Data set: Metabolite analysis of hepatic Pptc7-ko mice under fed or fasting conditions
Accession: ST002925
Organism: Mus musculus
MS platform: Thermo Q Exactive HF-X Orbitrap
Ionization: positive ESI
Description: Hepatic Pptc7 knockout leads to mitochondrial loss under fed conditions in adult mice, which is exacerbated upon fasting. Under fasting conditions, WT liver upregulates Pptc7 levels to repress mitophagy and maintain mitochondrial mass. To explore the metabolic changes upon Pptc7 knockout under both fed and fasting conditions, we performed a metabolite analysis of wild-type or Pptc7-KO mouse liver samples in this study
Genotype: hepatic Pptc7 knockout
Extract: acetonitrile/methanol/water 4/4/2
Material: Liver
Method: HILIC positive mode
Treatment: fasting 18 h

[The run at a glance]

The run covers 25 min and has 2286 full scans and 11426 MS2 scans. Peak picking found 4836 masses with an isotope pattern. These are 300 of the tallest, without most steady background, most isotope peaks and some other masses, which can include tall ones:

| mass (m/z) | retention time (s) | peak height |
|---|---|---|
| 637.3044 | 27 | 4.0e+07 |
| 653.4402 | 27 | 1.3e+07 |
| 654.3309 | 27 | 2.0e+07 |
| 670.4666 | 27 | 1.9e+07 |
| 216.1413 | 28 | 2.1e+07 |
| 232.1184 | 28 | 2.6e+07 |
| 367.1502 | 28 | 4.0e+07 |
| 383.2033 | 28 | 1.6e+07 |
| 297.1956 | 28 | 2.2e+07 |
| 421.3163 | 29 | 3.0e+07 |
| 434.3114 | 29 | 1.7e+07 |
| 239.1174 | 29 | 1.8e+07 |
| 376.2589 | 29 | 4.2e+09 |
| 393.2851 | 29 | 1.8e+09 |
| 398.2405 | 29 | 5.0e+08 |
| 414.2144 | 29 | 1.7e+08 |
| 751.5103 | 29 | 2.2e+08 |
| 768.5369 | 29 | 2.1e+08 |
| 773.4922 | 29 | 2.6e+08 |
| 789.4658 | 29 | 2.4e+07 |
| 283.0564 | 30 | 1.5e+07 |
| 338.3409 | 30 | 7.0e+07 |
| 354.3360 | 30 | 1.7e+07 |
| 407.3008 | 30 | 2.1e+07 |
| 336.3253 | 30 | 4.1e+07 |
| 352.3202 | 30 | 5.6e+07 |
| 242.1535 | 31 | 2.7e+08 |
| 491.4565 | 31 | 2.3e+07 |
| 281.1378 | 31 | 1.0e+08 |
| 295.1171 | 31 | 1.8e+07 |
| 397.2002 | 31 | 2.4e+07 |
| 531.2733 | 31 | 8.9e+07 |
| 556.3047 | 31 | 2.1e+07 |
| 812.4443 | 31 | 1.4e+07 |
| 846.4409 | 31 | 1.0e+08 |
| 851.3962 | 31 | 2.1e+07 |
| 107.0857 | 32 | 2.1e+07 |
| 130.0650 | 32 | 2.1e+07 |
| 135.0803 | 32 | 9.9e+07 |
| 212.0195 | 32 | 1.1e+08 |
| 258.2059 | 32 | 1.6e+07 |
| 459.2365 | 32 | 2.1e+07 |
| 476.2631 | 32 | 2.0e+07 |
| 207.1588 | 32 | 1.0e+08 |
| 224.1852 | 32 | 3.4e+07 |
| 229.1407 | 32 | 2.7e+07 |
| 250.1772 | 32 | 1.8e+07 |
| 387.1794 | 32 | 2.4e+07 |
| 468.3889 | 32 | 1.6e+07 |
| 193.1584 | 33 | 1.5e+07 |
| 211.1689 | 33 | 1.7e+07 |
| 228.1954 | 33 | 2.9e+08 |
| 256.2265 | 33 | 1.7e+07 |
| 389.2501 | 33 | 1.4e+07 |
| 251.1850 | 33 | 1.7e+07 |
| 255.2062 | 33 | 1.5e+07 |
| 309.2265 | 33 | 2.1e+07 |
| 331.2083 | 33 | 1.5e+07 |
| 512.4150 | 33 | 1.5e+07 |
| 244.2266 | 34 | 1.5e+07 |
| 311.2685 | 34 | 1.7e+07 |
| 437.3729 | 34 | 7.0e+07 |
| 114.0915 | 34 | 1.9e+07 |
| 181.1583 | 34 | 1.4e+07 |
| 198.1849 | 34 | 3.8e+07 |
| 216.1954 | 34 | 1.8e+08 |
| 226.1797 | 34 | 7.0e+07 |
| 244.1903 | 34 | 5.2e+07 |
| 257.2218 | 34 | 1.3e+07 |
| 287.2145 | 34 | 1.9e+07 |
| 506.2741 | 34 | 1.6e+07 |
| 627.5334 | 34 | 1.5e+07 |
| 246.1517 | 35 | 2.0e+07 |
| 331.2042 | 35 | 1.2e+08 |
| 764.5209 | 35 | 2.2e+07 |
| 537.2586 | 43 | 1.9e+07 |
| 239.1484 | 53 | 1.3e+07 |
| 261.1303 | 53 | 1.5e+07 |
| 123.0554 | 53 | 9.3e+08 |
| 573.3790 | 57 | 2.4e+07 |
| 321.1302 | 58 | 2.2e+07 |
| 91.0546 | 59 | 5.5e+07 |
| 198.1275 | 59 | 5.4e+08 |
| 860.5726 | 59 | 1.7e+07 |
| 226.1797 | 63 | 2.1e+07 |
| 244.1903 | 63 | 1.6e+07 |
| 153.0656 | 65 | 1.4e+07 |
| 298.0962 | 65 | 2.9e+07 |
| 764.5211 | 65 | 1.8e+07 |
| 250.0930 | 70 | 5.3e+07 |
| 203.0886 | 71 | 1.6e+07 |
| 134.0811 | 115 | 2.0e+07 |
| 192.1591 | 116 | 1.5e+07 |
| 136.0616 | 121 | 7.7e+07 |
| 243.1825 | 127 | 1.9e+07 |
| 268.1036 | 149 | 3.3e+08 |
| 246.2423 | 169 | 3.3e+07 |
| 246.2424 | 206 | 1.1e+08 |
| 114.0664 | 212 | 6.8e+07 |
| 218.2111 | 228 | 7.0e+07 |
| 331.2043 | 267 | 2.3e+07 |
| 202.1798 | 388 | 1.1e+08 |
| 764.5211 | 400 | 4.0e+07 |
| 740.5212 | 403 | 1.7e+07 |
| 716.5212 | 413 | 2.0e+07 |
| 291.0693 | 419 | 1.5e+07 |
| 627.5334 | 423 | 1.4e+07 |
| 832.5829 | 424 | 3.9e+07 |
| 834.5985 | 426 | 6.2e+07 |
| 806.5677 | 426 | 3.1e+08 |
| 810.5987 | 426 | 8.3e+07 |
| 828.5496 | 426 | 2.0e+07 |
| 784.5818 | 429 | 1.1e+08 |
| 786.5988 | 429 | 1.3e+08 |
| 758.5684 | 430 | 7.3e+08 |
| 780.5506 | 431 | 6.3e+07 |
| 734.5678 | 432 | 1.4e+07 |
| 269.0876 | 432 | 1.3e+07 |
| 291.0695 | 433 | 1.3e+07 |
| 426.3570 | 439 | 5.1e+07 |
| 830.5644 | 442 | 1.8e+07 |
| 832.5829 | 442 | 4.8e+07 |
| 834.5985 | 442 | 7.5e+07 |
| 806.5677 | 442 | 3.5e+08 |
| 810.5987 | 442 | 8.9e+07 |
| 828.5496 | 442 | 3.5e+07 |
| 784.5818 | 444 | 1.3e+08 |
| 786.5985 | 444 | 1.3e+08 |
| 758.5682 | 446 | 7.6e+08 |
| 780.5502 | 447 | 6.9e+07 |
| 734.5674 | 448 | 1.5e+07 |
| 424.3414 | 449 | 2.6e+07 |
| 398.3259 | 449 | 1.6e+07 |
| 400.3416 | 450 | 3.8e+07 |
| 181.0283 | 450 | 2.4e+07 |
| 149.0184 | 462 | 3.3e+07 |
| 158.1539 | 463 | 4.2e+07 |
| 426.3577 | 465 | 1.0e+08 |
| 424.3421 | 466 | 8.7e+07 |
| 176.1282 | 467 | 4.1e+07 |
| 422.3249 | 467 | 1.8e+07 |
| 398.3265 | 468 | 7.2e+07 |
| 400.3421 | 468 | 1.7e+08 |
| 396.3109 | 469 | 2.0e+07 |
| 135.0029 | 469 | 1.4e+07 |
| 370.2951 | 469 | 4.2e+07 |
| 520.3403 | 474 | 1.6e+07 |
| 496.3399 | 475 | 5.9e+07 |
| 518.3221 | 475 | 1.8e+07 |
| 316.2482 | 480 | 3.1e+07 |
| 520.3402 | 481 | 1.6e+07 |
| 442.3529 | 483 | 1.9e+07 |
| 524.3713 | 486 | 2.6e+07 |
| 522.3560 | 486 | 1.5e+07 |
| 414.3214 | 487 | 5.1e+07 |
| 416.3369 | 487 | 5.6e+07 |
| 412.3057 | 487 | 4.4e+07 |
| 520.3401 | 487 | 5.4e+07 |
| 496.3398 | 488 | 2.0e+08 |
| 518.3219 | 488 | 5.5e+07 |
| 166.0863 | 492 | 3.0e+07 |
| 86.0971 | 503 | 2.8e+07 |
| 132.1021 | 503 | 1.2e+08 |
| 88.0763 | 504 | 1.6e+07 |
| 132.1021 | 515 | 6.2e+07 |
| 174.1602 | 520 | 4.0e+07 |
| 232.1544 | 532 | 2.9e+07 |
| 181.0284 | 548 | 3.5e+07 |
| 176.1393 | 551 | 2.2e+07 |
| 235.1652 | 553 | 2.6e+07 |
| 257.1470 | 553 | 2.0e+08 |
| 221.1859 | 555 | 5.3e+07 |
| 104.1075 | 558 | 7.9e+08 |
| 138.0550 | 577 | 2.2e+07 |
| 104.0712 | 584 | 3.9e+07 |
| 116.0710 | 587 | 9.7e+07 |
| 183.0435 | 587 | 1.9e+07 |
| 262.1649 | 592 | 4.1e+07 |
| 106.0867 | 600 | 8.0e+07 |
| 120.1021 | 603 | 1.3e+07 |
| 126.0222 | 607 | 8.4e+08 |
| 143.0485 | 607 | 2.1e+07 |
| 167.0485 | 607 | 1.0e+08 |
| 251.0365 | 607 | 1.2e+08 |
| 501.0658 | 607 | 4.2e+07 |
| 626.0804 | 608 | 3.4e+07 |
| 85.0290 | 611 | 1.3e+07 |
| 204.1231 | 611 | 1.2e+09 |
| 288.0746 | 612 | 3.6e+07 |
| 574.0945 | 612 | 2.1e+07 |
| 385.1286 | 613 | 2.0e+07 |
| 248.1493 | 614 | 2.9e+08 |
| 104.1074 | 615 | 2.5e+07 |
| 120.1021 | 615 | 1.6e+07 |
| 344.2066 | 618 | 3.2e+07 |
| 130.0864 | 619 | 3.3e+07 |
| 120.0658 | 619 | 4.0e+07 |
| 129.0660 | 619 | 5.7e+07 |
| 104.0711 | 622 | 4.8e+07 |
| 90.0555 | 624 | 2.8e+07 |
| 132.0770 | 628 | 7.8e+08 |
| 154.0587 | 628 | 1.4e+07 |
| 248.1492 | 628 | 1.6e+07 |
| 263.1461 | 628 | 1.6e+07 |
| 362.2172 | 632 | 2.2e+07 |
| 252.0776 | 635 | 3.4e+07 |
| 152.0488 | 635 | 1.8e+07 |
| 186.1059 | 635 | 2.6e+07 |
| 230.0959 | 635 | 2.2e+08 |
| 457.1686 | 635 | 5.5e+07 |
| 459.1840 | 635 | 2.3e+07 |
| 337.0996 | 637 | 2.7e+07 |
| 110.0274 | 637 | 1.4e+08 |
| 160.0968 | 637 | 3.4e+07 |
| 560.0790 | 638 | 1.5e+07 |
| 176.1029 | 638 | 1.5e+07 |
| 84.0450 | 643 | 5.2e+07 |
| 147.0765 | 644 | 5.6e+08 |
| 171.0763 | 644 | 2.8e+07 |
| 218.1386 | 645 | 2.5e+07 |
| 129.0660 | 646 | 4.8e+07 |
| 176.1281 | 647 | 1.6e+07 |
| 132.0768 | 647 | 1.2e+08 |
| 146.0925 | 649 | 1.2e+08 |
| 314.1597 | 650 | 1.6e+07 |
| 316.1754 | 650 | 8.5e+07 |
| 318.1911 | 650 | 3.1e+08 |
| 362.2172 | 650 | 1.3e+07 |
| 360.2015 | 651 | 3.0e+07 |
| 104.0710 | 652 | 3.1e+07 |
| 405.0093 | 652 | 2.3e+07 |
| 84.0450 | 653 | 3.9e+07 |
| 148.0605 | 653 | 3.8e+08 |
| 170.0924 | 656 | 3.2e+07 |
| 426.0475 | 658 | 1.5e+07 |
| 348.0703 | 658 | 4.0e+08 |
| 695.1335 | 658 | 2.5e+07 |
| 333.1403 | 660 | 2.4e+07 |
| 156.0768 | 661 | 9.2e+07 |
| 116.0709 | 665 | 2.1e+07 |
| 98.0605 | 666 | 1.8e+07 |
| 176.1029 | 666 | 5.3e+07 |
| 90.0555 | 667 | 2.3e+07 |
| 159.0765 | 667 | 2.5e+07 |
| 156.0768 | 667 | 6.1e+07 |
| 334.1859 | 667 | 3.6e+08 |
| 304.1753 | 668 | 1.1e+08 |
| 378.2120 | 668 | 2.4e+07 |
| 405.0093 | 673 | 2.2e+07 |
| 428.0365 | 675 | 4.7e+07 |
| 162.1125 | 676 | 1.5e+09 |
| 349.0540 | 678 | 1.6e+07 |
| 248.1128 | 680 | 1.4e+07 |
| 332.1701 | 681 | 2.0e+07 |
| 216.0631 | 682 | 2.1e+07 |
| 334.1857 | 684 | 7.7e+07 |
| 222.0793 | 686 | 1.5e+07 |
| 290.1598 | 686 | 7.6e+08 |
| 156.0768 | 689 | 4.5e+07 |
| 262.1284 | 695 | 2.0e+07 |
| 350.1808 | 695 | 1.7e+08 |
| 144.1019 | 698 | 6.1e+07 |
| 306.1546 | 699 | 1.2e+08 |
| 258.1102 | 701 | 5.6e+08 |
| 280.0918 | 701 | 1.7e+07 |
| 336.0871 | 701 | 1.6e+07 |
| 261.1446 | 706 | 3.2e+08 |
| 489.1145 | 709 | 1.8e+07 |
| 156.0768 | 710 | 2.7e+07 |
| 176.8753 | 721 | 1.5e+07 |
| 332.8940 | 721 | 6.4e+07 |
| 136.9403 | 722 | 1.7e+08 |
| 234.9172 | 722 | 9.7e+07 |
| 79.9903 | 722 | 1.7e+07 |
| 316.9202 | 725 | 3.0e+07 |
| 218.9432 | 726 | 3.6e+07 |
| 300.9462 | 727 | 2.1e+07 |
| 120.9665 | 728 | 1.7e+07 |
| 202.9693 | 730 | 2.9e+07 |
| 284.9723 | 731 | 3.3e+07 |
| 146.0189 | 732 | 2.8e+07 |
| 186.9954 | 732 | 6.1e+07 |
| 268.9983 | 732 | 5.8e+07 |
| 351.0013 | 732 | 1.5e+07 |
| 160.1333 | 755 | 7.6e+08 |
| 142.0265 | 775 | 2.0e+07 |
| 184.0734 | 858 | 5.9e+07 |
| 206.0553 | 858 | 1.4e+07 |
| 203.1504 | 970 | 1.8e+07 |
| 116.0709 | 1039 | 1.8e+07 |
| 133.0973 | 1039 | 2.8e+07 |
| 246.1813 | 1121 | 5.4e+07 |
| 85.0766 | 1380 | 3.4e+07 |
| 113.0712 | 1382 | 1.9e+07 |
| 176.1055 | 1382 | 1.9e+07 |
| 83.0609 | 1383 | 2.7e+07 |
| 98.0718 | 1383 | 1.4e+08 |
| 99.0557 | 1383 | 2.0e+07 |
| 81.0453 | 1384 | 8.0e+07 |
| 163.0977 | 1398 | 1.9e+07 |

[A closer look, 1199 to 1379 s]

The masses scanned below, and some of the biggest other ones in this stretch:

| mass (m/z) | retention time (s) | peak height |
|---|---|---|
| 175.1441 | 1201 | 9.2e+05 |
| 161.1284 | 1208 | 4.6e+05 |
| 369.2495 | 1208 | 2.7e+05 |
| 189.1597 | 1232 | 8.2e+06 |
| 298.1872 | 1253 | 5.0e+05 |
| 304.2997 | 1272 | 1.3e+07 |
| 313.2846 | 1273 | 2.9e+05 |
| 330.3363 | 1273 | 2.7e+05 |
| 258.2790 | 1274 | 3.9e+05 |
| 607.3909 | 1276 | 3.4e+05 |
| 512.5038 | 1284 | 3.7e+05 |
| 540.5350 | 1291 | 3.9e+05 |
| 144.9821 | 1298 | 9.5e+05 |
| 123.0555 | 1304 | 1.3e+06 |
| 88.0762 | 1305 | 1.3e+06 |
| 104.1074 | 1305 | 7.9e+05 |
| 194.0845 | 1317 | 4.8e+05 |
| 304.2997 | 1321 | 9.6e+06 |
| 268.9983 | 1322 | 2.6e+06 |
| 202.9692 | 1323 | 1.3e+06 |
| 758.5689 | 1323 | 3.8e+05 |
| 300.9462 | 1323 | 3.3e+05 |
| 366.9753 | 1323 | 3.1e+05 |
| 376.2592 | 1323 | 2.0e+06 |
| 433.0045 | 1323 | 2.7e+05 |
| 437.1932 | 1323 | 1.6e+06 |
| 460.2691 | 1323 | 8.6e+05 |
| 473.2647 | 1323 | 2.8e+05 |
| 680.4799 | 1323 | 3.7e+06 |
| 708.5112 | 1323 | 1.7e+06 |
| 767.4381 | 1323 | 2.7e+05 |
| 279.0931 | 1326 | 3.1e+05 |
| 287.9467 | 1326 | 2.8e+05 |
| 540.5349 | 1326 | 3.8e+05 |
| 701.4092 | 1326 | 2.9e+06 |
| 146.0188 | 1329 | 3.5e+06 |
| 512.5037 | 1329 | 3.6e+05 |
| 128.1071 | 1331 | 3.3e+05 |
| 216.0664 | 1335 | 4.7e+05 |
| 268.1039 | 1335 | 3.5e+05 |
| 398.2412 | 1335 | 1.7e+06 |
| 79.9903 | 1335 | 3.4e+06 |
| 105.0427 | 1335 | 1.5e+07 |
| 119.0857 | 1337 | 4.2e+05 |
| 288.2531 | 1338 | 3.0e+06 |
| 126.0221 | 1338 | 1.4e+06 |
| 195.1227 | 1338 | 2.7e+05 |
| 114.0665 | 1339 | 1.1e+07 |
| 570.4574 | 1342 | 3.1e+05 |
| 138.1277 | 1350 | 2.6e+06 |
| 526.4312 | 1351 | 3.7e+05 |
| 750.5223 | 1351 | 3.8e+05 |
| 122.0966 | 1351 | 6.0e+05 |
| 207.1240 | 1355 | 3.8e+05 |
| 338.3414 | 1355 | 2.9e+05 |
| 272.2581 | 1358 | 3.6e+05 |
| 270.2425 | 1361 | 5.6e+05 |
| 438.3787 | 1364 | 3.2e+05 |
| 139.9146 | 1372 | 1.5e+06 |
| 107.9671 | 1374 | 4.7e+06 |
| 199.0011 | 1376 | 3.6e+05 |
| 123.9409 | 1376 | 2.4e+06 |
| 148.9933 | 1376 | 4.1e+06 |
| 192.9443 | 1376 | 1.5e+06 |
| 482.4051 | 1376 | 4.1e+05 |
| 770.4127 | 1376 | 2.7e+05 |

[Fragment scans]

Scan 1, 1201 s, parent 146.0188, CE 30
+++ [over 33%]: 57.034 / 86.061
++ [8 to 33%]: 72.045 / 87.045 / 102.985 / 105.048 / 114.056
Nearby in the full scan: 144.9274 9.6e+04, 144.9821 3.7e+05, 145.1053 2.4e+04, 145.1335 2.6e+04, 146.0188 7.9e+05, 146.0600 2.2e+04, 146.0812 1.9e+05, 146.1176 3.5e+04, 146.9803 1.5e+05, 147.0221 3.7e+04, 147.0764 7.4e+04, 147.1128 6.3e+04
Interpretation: Unassigned.

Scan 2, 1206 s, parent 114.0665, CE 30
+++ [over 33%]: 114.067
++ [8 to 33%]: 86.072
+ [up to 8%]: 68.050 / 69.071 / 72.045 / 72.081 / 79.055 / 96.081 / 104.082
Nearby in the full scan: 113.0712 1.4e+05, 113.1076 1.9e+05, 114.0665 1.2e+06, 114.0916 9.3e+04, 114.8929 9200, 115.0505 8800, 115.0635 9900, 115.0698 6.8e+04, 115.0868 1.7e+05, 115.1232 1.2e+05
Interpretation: [M+H]+ of C4H7N3O; a weak lead is Creatinine, CN1CC(=O)NC1=N or something close to it. Likely class: Carboxylic acids and derivatives.
Ranked candidates:
  Creatinine, CN1CC(=O)NC1=N as [M+H]+ (38%)
  Creatine, CN(CC(=O)O)C(=N)N as [M+H-H2O]+ (7%)
  other (55%)
Peak assignments:
  114.067 C4H8N3O+ precursor
  86.072 C3H8N3+ (loss of CO)
  72.045 C3H6NO+ (loss of CH2N2)

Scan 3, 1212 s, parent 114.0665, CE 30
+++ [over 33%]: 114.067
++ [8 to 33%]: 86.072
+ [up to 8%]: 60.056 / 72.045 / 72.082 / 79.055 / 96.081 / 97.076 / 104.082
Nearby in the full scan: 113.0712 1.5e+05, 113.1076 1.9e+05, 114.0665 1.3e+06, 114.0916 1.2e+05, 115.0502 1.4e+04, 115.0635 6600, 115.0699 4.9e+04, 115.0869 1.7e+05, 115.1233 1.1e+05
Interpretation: [M+H]+ of C4H7N3O; a weak lead is Creatinine, CN1CC(=O)NC1=N or something close to it. Likely class: Carboxylic acids and derivatives.
Ranked candidates:
  Creatinine, CN1CC(=O)NC1=N as [M+H]+ (38%)
  Creatine, CN(CC(=O)O)C(=N)N as [M+H-H2O]+ (7%)
  other (55%)
Peak assignments:
  114.067 C4H8N3O+ precursor
  86.072 C3H8N3+ (loss of CO)
  72.045 C3H6NO+ (loss of CH2N2)

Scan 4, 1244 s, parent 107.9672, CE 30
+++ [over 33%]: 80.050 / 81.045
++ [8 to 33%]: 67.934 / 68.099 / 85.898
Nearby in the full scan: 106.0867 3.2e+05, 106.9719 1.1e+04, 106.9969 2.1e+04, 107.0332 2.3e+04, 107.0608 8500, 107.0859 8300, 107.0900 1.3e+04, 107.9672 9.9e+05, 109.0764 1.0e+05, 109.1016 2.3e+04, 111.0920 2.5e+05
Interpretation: Not annotated.

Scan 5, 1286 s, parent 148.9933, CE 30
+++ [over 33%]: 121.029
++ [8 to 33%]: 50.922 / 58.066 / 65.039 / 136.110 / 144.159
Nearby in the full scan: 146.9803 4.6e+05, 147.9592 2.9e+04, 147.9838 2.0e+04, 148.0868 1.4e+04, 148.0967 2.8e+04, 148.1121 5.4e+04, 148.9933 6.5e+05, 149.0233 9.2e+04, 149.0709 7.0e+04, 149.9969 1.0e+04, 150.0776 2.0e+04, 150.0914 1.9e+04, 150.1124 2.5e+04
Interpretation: No annotation.

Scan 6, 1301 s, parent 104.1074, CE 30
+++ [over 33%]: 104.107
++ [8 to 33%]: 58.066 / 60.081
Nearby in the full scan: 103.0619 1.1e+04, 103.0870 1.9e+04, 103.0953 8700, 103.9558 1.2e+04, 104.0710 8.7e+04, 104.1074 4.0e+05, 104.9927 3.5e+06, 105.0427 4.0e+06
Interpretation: Tentative composition C5H14NO+.
Peak assignments:
  104.107 C5H14NO+ precursor
  60.081 C3H10N+ (loss of C2H4O)
  58.066 C3H8N+ (loss of C2H6O)

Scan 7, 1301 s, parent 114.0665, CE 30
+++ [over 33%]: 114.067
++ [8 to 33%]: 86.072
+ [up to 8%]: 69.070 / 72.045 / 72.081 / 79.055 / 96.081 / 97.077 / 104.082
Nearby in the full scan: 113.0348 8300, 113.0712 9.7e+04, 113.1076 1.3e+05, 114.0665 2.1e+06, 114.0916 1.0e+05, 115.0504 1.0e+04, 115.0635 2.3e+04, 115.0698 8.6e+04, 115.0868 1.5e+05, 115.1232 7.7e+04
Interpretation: [M+H]+ of C4H7N3O; a weak lead is Creatinine, CN1CC(=O)NC1=N or something close to it. Likely class: Carboxylic acids and derivatives.
Ranked candidates:
  Creatinine, CN1CC(=O)NC1=N as [M+H]+ (38%)
  Creatine, CN(CC(=O)O)C(=N)N as [M+H-H2O]+ (7%)
  other (55%)
Peak assignments:
  114.067 C4H8N3O+ precursor
  86.072 C3H8N3+ (loss of CO)
  72.045 C3H6NO+ (loss of CH2N2)

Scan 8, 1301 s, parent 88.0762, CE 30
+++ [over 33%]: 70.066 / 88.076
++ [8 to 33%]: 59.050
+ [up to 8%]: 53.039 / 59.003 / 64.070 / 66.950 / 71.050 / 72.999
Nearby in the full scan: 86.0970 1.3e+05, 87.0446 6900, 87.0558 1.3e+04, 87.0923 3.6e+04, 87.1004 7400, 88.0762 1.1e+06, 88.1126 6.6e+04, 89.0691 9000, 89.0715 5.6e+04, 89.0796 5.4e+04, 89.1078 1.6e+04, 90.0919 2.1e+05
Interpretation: Ion C4H10NO+, likely [M+H]+ of C4H9NO; structure open.
Ranked candidates for C4H9NO [M+H]+:
  3-aminobut-3-en-2-ol, C=C(N)C(C)O (12%)
  1-aminobut-3-en-1-ol, C=CCC(N)O (4%)
  2-methylazetidin-2-ol, CC1(O)CCN1 (4%)
  other (80%)
Peak assignments:
  88.076 C4H10NO+ precursor
  71.050 C4H7O+ (loss of NH3)
  70.066 C4H8N+ (loss of H2O)
  59.050 C3H7O+ (loss of CH3N)
  53.039 C4H5+ (loss of H2O + NH3)

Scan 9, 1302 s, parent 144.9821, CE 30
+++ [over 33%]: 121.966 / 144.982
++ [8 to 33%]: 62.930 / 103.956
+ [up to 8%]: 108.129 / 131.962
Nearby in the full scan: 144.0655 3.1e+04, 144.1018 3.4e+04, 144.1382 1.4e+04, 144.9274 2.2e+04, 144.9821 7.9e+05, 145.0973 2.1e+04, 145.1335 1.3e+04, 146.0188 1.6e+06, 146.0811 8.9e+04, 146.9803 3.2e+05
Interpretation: Reads as inorganic or metal-containing ion.

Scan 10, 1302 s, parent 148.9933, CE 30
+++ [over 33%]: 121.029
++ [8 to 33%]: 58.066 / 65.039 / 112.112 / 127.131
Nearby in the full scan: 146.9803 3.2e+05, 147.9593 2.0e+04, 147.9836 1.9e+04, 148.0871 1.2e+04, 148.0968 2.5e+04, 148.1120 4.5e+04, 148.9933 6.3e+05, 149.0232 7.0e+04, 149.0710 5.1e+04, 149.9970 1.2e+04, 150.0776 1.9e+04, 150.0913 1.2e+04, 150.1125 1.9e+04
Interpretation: Unknown.

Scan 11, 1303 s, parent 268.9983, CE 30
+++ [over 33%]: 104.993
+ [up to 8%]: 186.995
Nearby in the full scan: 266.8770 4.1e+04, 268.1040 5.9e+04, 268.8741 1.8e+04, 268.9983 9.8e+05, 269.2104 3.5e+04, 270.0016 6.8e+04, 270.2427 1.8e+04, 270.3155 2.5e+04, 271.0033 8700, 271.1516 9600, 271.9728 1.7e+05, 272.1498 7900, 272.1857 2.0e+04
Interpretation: Probably not a sample metabolite as such: salt cluster ion, C6H9O6Na4+. A better scan would help confirm this.

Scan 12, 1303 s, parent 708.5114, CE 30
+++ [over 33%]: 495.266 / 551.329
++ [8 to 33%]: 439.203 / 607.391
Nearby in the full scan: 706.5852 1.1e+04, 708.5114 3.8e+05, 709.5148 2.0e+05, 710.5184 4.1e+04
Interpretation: Candidate ion formulas, none certain: C44H71NO4P+, score 0.19.

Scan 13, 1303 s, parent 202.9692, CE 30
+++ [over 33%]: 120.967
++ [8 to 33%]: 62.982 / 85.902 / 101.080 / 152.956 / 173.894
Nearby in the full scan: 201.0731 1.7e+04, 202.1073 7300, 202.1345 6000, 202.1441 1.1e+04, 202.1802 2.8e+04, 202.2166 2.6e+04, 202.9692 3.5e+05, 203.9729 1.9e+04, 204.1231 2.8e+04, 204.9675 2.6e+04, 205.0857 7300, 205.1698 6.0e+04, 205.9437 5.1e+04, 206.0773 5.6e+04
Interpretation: Reads as inorganic or metal-containing ion.

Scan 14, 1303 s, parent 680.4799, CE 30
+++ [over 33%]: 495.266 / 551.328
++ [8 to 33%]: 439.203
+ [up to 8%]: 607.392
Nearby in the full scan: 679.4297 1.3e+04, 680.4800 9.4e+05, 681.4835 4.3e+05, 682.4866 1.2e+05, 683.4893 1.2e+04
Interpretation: [M+NH4]+ of C42H63O4P; a weak lead is Tris(2,4-di-tert-butylphenyl)phosphate, CC(C)(C)c1ccc(OP(=O)(Oc2ccc(C(C)(C)C)cc2C(C)(C)C)Oc2ccc(C(C)(C)C)cc2C(C)(C)C)c(C(C)(C)C)c1 or something close to it.
Ranked candidates for C42H63O4P [M+NH4]+:
  Tris(2,4-di-tert-butylphenyl)phosphate, CC(C)(C)c1ccc(OP(=O)(Oc2ccc(C(C)(C)C)cc2C(C)(C)C)Oc2ccc(C(C)(C)C)cc2C(C)(C)C)c(C(C)(C)C)c1 (30%)
  tris(3,5-ditert-butylphenyl) phosphate, CC(C)(C)c1cc(OP(=O)(Oc2cc(C(C)(C)C)cc(C(C)(C)C)c2)Oc2cc(C(C)(C)C)cc(C(C)(C)C)c2)cc(C(C)(C)C)c1 (3%)
  other (67%)
Peak assignments:
  607.392 C38H56O4P+ (loss of C4H11N)
  551.328 C34H48O4P+
  495.266 C30H40O4P+
  439.203 C26H32O4P+

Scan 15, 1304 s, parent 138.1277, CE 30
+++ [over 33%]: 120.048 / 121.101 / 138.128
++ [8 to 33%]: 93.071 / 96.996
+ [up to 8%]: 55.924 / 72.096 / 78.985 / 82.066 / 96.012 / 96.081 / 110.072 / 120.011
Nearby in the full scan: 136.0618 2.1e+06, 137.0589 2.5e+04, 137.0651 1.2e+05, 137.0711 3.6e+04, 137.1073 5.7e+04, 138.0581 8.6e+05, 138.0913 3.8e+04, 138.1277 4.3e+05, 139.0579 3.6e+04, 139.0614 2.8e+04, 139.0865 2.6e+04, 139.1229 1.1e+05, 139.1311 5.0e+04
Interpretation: The ion is C9H16N+. The spectrum may be mixed.

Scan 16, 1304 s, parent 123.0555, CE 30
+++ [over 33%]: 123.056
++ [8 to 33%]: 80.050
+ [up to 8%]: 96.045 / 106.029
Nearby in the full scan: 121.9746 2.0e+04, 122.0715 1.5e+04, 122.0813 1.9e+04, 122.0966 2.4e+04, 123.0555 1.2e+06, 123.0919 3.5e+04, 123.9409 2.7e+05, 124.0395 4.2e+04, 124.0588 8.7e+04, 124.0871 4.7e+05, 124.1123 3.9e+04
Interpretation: Likely Nicotinamide, NC(=O)c1cccnc1 (C6H6N2O, [M+H]+). Likely class: Pyridines and derivatives.
Ranked candidates for C6H6N2O [M+H]+:
  Nicotinamide, NC(=O)c1cccnc1 (73%)
  other (27%)
Peak assignments:
  123.056 C6H7N2O+ precursor
  106.029 C6H4NO+ (loss of NH3)
  96.045 C5H6NO+ (loss of HCN)
  80.050 C5H6N+ (loss of HNCO)

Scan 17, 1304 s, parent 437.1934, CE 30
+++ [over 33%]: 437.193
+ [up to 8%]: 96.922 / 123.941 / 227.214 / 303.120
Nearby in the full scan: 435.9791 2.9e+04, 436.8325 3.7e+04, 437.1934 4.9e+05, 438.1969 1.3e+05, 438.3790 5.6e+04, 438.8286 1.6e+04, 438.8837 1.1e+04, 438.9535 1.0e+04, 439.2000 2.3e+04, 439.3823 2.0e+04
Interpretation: Tentative composition C24H30NaO6+. A better scan would help confirm this.

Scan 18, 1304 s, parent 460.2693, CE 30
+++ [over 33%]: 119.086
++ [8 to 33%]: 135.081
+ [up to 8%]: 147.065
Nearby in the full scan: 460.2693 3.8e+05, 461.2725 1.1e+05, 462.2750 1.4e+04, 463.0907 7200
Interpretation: Candidate ion formulas, none certain: C26H38NO6+, score 0.87. Under C26H38NO6+: fragments: 135.081 C9H11O+, 119.086 C9H11+.

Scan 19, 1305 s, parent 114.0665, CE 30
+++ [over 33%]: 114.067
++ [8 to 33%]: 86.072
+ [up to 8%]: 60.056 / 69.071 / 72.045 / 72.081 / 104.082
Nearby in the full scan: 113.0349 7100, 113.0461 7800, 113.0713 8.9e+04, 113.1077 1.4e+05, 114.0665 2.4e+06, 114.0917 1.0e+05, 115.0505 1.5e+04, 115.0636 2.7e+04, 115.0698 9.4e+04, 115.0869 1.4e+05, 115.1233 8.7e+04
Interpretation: [M+H]+ of C4H7N3O; a weak lead is Creatinine, CN1CC(=O)NC1=N or something close to it. Likely class: Carboxylic acids and derivatives.
Ranked candidates:
  Creatinine, CN1CC(=O)NC1=N as [M+H]+ (38%)
  Creatine, CN(CC(=O)O)C(=N)N as [M+H-H2O]+ (7%)
  other (55%)
Peak assignments:
  114.067 C4H8N3O+ precursor
  86.072 C3H8N3+ (loss of CO)
  72.045 C3H6NO+ (loss of CH2N2)

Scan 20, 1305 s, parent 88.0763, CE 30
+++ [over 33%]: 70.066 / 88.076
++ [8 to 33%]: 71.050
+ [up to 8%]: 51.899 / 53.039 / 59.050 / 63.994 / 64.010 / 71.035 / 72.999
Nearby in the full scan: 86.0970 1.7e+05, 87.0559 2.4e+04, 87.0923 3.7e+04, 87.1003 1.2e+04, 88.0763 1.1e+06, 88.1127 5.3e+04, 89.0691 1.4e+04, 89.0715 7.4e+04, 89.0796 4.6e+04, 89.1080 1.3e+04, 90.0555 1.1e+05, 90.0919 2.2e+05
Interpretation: Ion C4H10NO+, likely [M+H]+ of C4H9NO; structure open.
Ranked candidates for C4H9NO [M+H]+:
  3-aminobut-3-en-2-ol, C=C(N)C(C)O (12%)
  1-aminobut-3-en-1-ol, C=CCC(N)O (4%)
  2-methylazetidin-2-ol, CC1(O)CCN1 (4%)
  other (80%)
Peak assignments:
  88.076 C4H10NO+ precursor
  71.050 C4H7O+ (loss of NH3)
  70.066 C4H8N+ (loss of H2O)
  59.050 C3H7O+ (loss of CH3N)
  53.039 C4H5+ (loss of H2O + NH3)

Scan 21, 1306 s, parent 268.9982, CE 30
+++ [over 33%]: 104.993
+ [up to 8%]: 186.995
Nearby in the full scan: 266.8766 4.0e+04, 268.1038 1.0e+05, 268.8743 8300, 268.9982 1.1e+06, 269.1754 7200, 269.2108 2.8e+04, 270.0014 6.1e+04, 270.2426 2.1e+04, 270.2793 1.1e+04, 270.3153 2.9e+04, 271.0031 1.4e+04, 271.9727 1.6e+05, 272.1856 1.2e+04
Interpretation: Probably not a sample metabolite as such: salt cluster ion, C6H9O6Na4+. A better scan would help confirm this.

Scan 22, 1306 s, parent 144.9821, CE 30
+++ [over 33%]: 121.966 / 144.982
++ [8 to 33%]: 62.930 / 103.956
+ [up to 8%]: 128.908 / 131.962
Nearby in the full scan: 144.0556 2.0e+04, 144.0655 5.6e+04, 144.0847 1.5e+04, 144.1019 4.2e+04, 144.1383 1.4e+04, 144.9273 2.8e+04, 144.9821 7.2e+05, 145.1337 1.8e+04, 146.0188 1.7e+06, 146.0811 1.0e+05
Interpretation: Reads as inorganic or metal-containing ion.

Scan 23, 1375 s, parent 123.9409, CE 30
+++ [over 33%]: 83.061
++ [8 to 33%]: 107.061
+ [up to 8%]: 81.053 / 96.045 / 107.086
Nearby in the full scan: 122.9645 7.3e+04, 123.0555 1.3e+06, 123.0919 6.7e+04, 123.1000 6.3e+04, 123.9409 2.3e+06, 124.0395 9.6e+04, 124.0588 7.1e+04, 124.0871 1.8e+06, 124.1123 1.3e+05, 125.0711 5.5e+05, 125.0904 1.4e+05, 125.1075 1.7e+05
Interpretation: Unassigned.

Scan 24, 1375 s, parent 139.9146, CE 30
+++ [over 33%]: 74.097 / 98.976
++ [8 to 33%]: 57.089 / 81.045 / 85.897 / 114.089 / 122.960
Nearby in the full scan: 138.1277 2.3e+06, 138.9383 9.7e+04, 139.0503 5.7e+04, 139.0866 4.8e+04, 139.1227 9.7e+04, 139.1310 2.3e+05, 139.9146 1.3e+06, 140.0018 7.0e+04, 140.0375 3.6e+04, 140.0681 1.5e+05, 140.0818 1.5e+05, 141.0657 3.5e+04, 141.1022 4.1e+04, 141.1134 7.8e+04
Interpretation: Unassigned.

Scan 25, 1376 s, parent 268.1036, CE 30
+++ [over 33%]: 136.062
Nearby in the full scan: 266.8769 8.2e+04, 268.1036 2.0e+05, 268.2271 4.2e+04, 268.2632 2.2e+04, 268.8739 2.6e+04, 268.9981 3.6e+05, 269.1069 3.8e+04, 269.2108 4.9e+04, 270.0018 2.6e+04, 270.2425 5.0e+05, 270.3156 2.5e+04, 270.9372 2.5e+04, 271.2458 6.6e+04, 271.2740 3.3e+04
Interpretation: Tentatively Adenosine, Nc1ncnc2c1ncn2C1OC(CO)C(O)C1O (C10H13N5O4, [M+H]+). Likely class: Purine nucleosides.
Ranked candidates for C10H13N5O4 [M+H]+:
  Adenosine, Nc1ncnc2c1ncn2C1OC(CO)C(O)C1O (64%)
  other (36%)
Peak assignments:
  136.062 C5H6N5+

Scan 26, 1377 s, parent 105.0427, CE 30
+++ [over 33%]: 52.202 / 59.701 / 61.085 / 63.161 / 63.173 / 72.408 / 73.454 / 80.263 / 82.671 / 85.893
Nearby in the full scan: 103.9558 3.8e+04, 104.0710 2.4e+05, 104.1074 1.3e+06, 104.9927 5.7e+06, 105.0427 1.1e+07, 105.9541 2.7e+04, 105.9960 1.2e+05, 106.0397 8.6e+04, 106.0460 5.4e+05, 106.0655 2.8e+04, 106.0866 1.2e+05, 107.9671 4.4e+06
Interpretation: Tentative composition C4H6N2Na+. Another ion of the same compound would help confirm this. Much of the strong signal is not assigned to this ion.

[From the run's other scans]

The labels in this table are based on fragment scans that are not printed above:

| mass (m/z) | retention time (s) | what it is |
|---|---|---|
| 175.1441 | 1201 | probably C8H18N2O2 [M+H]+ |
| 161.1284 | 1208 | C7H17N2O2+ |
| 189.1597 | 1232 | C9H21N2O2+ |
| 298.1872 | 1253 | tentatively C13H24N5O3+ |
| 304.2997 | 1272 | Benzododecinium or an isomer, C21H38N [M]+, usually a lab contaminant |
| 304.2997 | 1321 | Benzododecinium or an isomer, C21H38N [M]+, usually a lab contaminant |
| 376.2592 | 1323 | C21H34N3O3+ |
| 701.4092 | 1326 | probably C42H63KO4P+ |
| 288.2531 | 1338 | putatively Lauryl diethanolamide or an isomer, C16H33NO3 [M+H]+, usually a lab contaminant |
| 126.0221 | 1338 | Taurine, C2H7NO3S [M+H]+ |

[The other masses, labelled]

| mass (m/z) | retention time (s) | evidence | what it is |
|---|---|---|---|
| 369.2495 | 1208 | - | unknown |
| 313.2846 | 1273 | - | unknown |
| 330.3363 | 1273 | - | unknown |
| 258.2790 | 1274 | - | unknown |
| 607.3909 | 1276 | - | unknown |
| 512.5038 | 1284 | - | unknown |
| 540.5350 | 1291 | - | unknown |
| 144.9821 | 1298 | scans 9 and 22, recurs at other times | probably an inorganic or metal-containing ion (perhaps background, or a peak's tail) |
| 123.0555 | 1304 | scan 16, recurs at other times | likely Nicotinamide, C6H6N2O [M+H]+ (perhaps background, or a peak's tail) |
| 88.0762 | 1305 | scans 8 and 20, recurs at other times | probably C4H9NO [M+H]+ (perhaps background, or a peak's tail) |
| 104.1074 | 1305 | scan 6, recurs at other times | tentatively C5H14NO+ (perhaps background, or a peak's tail) |
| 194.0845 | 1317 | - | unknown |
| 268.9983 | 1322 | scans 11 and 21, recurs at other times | probably a salt cluster ion (perhaps background, or a peak's tail) |
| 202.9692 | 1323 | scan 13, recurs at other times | probably an inorganic or metal-containing ion (perhaps background, or a peak's tail) |
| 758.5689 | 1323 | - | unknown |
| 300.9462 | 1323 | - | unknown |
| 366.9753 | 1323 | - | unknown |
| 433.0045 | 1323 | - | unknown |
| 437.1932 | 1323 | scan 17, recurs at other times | tentatively C24H30NaO6+ (perhaps background, or a peak's tail) |
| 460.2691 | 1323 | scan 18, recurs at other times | unknown (perhaps background, or a peak's tail) |
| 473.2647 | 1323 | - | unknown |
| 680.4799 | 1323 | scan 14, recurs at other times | tentatively Tris(2,4-di-tert-butylphenyl)phosphate or an isomer, C42H63O4P [M+NH4]+, usually a lab contaminant (perhaps background, or a peak's tail) |
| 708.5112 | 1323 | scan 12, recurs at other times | unknown (perhaps background, or a peak's tail) |
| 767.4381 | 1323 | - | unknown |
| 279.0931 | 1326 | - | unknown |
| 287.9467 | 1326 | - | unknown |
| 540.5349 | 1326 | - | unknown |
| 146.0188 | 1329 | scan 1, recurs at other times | unknown (perhaps background, or a peak's tail) |
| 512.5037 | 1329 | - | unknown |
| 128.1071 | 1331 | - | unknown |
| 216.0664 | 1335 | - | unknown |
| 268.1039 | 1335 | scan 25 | tentatively Adenosine, C10H13N5O4 [M+H]+ |
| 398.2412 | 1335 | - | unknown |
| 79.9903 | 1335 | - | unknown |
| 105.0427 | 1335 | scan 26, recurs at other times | tentatively C4H6N2Na+ (the spectrum may be mixed) (perhaps background, or a peak's tail) |
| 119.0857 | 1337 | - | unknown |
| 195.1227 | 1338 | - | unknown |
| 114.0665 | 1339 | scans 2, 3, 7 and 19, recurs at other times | tentatively Creatinine or an isomer, C4H7N3O [M+H]+ (perhaps background, or a peak's tail) |
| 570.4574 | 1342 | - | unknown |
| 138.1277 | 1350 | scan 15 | probably C9H16N+ (the spectrum may be mixed) |
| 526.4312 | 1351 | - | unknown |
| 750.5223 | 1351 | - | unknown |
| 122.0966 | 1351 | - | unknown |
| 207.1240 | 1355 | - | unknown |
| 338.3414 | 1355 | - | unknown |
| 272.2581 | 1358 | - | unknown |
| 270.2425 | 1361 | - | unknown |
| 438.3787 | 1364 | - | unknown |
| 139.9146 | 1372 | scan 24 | unknown |
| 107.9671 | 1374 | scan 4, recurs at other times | unknown (perhaps background, or a peak's tail) |
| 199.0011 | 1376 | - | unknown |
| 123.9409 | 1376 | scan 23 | unknown |
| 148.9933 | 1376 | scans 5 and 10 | unknown |
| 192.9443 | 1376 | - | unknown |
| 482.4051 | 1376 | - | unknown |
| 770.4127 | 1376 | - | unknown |